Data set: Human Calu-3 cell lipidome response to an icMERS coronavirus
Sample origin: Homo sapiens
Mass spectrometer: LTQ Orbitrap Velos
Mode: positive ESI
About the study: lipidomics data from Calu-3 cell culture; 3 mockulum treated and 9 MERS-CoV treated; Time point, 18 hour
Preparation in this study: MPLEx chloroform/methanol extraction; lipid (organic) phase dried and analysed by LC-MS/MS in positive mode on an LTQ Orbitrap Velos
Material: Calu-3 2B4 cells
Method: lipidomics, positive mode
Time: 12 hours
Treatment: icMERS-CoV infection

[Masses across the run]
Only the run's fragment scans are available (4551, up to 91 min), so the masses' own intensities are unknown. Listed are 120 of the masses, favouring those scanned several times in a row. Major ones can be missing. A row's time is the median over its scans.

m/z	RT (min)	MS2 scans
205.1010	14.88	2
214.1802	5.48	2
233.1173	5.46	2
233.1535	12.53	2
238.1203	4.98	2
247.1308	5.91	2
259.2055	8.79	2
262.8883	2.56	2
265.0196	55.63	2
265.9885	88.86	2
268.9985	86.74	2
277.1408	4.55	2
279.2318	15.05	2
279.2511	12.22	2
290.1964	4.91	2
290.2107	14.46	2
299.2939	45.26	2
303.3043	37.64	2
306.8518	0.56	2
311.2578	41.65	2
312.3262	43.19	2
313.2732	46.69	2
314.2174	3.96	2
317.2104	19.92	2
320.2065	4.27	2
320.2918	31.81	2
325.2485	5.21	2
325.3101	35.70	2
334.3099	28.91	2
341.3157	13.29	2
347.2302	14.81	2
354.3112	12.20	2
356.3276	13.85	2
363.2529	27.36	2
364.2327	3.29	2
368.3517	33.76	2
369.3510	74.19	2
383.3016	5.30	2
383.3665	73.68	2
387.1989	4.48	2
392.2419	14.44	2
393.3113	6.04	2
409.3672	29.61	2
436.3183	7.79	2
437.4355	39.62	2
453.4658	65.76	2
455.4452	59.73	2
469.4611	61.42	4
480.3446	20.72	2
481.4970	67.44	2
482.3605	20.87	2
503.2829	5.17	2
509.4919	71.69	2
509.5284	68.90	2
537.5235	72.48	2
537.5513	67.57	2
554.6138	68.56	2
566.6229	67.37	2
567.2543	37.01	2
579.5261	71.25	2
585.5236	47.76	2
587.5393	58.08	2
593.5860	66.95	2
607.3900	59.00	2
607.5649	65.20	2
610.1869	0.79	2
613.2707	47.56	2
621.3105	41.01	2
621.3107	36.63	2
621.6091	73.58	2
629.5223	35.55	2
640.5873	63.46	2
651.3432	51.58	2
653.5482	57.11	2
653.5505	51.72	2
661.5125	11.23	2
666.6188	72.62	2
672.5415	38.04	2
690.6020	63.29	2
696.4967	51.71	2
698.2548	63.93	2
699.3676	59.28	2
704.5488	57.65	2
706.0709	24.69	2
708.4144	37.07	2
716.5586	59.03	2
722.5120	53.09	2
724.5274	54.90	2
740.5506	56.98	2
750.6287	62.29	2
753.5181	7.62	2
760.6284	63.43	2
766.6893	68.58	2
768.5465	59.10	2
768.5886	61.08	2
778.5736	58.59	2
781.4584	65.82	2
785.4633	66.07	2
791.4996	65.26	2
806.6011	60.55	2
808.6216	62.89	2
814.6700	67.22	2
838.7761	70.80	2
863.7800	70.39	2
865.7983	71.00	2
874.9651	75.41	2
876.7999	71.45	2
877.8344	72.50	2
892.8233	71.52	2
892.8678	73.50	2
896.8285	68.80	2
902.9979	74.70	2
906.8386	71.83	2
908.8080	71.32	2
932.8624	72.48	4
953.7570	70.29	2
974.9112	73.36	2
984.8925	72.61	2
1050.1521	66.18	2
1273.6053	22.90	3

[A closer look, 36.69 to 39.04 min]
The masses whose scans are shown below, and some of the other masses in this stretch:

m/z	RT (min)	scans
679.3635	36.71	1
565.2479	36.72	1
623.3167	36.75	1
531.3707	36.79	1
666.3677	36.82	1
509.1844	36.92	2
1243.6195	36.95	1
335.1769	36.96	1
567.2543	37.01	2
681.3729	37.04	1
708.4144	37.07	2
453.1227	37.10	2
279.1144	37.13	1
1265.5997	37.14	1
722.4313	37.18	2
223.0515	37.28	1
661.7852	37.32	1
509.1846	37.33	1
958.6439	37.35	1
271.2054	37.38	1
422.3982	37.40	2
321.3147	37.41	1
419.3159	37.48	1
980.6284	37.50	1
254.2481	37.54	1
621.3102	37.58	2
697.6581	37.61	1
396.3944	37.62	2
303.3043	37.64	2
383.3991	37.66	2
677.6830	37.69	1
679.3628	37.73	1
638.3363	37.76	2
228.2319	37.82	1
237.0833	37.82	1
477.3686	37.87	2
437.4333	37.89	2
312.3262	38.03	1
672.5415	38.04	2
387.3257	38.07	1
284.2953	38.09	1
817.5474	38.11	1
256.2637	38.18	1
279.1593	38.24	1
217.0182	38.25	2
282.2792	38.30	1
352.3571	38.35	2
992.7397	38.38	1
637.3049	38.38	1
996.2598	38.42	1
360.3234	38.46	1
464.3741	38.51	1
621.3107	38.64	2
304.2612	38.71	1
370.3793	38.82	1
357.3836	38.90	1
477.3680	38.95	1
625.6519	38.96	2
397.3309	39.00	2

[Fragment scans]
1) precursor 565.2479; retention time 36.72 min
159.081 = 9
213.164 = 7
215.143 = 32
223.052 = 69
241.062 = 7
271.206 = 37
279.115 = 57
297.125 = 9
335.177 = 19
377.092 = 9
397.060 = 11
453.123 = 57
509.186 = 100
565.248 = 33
Ion formula probably C29H43O7P2+. Confidence 0.58.
Peak formulas, by exact mass: 565.248 = C29H43O7P2+ (precursor) | 509.186 = C25H35O7P2+ | 453.123 = C21H27O7P2+ | 397.060 = C17H19O7P2+ | 377.092 = C15H23O7P2+ | 335.177 = C19H28O3P+ | 297.125 = C15H22O4P+ | 279.115 = C15H20O3P+ | 271.206 = C19H27O+ | 241.062 = C11H14O4P+ | 223.052 = C11H12O3P+ | 215.143 = C15H19O+ | 213.164 = C16H21+ | 159.081 = C11H11O+

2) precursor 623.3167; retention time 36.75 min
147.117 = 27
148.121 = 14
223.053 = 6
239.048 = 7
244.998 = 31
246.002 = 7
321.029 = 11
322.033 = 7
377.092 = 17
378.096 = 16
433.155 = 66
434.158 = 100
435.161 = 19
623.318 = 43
Ion formula probably C33H51O7P2+. What was isolated is the M+2 isotope of that ion. Confidence 0.71.

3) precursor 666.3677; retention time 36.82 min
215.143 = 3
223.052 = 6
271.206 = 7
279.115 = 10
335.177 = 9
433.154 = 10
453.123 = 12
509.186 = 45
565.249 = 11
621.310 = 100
Neutral losses: C2H7N to 621.310. Ranked ion formulas (unconfirmed): C35H58NO7P2+, score 0.45. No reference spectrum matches.

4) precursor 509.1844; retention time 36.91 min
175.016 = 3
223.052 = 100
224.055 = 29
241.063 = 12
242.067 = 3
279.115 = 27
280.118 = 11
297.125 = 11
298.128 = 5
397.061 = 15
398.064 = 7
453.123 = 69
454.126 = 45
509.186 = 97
Reads as metal adduct ion. Confidence 0.66.

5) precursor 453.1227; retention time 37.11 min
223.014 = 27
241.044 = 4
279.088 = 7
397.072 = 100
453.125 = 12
Ranked ion formulas (unconfirmed): C22H21N4O5S+, score 0.22. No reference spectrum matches.

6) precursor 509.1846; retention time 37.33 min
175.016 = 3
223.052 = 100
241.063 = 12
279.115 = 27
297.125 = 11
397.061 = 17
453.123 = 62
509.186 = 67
Reads as metal adduct ion. Confidence 0.66.

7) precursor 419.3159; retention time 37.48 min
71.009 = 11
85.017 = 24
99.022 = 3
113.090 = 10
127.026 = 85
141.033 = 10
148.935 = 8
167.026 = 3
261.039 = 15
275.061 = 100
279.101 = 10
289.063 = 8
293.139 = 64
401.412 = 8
Ion formula probably C26H43O4+. A better scan would help confirm this. Much of the strong signal is not assigned to this ion.

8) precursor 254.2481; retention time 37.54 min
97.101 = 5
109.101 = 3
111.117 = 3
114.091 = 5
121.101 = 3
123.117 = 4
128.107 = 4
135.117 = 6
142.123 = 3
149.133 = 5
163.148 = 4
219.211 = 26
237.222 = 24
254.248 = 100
A weak lead: FA 16:1 amide, C16H31NO, [M+H]+. Confidence 0.53.
Peak formulas, by exact mass: 254.248 = C16H32NO+ (precursor) | 237.222 = C16H29O+ | 219.211 = C16H27+ | 142.123 = C8H16NO+ | 135.117 = C10H15+ | 128.107 = C7H14NO+ | 123.117 = C9H15+ | 121.101 = C9H13+ | 114.091 = C6H12NO+ | 111.117 = C8H15+ | 109.101 = C8H13+ | 97.101 = C7H13+

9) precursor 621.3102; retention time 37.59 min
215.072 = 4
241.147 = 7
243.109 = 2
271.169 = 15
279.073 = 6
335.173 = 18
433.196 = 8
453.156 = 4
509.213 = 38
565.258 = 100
The ion is C33H51O7P2+. A better scan would help confirm this.

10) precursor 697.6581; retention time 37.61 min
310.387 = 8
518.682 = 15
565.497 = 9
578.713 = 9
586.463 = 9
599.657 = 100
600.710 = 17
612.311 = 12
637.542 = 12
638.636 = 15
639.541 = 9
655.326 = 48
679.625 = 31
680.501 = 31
The ion is C44H86N2NaO2+. This ion alone may not settle the call.

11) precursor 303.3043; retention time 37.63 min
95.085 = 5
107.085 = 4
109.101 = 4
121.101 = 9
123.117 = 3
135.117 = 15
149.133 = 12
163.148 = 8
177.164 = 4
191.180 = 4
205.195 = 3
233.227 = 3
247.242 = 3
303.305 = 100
The ion is C22H39+. Confidence 1.00.
Peak formulas, by exact mass: 303.305 = C22H39+ (precursor) | 247.242 = C18H31+ | 233.227 = C17H29+ | 205.195 = C15H25+ | 191.180 = C14H23+ | 177.164 = C13H21+ | 163.148 = C12H19+ | 149.133 = C11H17+ | 135.117 = C10H15+ | 123.117 = C9H15+ | 121.101 = C9H13+ | 109.101 = C8H13+ | 107.085 = C8H11+ | 95.085 = C7H11+

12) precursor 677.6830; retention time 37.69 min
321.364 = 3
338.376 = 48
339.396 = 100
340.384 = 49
Ion formula probably C44H87N2O2+. What was isolated is the M+2 isotope of that ion.

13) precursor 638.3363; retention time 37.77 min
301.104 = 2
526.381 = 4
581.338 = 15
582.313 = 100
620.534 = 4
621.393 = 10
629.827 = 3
Ion formula probably C33H54NO7P2+. This ion alone may not settle the call. Confidence 0.77.
Peak formulas, by exact mass: 582.313 = C30H50NO6P2+ | 581.338 = C31H53NO5P2+•

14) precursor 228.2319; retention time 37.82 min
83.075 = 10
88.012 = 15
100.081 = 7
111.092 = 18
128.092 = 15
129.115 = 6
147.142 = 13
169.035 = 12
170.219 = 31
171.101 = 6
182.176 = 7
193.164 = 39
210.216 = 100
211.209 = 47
Ion formula probably C14H30NO+. Much of the strong signal is not assigned to this ion.

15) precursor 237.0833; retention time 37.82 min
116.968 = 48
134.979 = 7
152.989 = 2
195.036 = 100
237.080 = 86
Reads as inorganic or metal-containing ion. Confidence 0.93.

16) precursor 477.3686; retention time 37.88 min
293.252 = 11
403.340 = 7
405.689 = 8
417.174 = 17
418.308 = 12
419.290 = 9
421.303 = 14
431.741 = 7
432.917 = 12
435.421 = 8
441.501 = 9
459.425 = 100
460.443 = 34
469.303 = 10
Ion formula probably C28H49N2O4+. A better scan would help confirm this.

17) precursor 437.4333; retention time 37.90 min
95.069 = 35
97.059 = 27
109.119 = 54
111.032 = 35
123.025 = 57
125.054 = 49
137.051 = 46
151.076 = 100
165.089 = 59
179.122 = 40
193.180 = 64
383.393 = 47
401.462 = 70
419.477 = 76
The ion is C29H57O2+. A better scan would help confirm this. Much of the strong signal is not assigned to this ion.

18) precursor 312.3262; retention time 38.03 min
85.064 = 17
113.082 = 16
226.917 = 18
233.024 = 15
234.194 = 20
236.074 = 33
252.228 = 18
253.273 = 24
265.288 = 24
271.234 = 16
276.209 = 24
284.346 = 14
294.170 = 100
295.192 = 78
Ion formula probably C20H42NO+. A better scan would help confirm this.

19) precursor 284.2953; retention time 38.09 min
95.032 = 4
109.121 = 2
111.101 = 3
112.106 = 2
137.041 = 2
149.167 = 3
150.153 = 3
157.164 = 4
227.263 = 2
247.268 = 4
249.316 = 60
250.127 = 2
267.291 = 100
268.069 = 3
Ion formula probably C18H38NO+. A better scan would help confirm this.

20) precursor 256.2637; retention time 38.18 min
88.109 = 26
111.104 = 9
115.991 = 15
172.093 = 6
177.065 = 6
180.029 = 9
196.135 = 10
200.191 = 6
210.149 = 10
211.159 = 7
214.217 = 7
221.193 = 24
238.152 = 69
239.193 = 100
Ion formula probably C16H34NO+. A better scan would help confirm this.

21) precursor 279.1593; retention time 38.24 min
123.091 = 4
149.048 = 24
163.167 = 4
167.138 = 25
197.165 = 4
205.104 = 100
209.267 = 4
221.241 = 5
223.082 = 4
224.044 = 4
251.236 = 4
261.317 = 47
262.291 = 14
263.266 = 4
Ion formula probably C16H23O4+. A better scan would help confirm this. Much of the strong signal is not assigned to this ion.

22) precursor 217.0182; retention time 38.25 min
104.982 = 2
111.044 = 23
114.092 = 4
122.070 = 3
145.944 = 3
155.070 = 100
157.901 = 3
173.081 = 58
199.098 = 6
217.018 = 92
Small ions: 111.044 C6H7O2+. No confident formula. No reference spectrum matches.

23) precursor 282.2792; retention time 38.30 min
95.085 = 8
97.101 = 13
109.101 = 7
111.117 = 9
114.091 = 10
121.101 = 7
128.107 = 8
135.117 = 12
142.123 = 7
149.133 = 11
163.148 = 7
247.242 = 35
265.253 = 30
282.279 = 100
A weak lead: FA 18:1 amide, C18H35NO, [M+H]+. Confidence 0.61.
Peak formulas, by exact mass: 282.279 = C18H36NO+ (precursor) | 265.253 = C18H33O+ | 247.242 = C18H31+ | 149.133 = C11H17+ | 142.123 = C8H16NO+ | 135.117 = C10H15+ | 128.107 = C7H14NO+ | 121.101 = C9H13+ | 114.091 = C6H12NO+ | 111.117 = C8H15+ | 109.101 = C8H13+ | 97.101 = C7H13+ | 95.085 = C7H11+

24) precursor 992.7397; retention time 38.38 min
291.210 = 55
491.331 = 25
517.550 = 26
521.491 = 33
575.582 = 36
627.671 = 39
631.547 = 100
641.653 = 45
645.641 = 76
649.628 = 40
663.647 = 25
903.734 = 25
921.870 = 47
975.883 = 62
Ion formula probably C57H102NO12+. A better scan would help confirm this.

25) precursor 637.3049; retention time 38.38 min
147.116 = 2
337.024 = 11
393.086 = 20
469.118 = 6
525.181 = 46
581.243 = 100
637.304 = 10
Neutral losses: C4H8 to 581.243. Ranked ion formulas (unconfirmed): C28H46N4NaO11+, score 0.09. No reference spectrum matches.

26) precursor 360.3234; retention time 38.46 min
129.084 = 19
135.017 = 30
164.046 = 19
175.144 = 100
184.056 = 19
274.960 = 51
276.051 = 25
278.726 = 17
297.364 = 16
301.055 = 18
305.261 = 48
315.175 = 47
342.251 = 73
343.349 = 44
The ion is C22H43NNaO+. This ion alone may not settle the call.

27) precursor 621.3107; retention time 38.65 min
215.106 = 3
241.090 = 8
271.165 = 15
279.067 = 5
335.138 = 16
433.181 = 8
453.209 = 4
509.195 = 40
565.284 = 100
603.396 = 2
C33H51O7P2+; most likely C33H50O7P2 as [M+H]+. No structure assigned. A better scan would help confirm this. Confidence 0.89.
Chance of each structure for C33H50O7P2 [M+H]+: CC(C)(C)c1ccc(OP2OCC3(CO2)COP(=O)(Oc2ccc(C(C)(C)C)cc2C(C)(C)C)OC3)c(C(C)(C)C)c1 29% | CC(C)(C)c1ccc(OP2(=O)OCC3(CO2)COP(=O)(c2ccc(C(C)(C)C)cc2C(C)(C)C)OC3)c(C(C)(C)C)c1 (in silico) 3% | something else 68%
Peak formulas, by exact mass: 565.284 = C30H47O6P2+ | 335.138 = C11H29O7P2+

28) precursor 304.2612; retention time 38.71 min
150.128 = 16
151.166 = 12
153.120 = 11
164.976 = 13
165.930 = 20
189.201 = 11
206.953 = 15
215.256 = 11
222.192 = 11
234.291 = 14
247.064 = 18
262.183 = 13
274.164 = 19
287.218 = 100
Ion formula probably C18H35NNaO+. This ion alone may not settle the call. Much of the strong signal is not assigned to this ion.

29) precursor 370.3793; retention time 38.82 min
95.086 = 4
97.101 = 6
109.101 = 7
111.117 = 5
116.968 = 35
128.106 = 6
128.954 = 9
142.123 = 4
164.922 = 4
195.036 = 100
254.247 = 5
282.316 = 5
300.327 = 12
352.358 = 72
Small ions: 109.101 C8H13+, 97.101 C7H13+. No confident formula. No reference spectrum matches.

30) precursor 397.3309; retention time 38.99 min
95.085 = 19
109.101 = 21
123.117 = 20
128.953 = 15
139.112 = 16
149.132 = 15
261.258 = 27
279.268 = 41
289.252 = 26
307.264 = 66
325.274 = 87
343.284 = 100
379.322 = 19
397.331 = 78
The ion is C24H45O4+. Confidence 0.95.
Chance of each structure for C24H44O4 [M+H]+: 1,6-dioxacyclohexacosane-7,26-dione, O=C1CCCCCCCCCCCCCCCCCCC(=O)OCCCCO1 11% | something else 89%
Peak formulas, by exact mass: 397.331 = C24H45O4+ (precursor) | 379.322 = C24H43O3+ | 343.284 = C20H39O4+ | 325.274 = C20H37O3+ | 307.264 = C20H35O2+ | 279.268 = C19H35O+ | 261.258 = C19H33+ | 149.132 = C11H17+ | 139.112 = C9H15O+ | 123.117 = C9H15+ | 109.101 = C8H13+ | 95.085 = C7H11+

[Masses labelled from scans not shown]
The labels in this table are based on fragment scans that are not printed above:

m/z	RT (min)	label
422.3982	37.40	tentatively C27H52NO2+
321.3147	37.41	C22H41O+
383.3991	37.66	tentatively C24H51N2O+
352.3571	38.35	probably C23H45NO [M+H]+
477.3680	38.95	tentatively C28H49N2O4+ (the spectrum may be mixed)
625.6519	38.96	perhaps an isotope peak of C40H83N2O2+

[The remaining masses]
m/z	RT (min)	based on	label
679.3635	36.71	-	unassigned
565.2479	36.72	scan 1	tentatively C29H43O7P2+
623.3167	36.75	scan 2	perhaps an isotope peak of C33H51O7P2+
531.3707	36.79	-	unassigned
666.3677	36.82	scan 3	unassigned
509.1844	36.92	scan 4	probably a metal adduct ion
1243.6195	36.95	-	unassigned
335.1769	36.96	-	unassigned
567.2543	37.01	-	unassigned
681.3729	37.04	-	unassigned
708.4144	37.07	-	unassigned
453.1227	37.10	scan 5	unassigned
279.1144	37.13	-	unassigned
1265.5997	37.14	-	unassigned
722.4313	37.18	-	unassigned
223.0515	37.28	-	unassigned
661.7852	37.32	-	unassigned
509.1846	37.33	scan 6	probably a metal adduct ion
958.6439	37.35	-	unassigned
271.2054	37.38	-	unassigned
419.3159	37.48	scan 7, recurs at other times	tentatively C26H43O4+ (the spectrum may be mixed) (perhaps background, or a peak's tail)
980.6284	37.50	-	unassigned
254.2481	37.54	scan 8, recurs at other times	tentatively FA 16:1 amide, C16H31NO [M+H]+ (perhaps background, or a peak's tail)
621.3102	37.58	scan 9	probably C33H51O7P2+
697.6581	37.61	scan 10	probably C44H86N2NaO2+
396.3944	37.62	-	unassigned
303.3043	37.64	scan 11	C22H39+
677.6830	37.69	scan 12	perhaps an isotope peak of C44H87N2O2+
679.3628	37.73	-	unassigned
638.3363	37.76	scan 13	tentatively C33H54NO7P2+
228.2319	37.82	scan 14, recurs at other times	tentatively C14H30NO+ (the spectrum may be mixed) (perhaps background, or a peak's tail)
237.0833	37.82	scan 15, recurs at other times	probably an inorganic or metal-containing ion (perhaps background, or a peak's tail)
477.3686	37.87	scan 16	tentatively C28H49N2O4+
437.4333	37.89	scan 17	probably C29H57O2+ (the spectrum may be mixed)
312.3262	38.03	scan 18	tentatively C20H42NO+
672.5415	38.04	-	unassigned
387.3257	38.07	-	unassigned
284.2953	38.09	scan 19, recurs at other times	tentatively C18H38NO+ (perhaps background, or a peak's tail)
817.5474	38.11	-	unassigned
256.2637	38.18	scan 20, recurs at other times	tentatively C16H34NO+ (perhaps background, or a peak's tail)
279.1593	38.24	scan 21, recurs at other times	tentatively C16H23O4+ (the spectrum may be mixed) (perhaps background, or a peak's tail)
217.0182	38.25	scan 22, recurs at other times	unassigned (perhaps background, or a peak's tail)
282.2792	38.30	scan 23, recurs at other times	tentatively FA 18:1 amide, C18H35NO [M+H]+, usually a lab contaminant (perhaps background, or a peak's tail)
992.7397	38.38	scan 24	tentatively C57H102NO12+
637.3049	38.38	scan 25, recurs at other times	unassigned (perhaps background, or a peak's tail)
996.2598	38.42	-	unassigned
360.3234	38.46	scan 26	probably C22H43NNaO+
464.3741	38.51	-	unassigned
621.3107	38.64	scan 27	probably C33H50O7P2 [M+H]+
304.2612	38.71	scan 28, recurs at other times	tentatively C18H35NNaO+ (the spectrum may be mixed) (perhaps background, or a peak's tail)
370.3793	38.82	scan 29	unassigned
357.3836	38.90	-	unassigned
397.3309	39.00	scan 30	C24H45O4+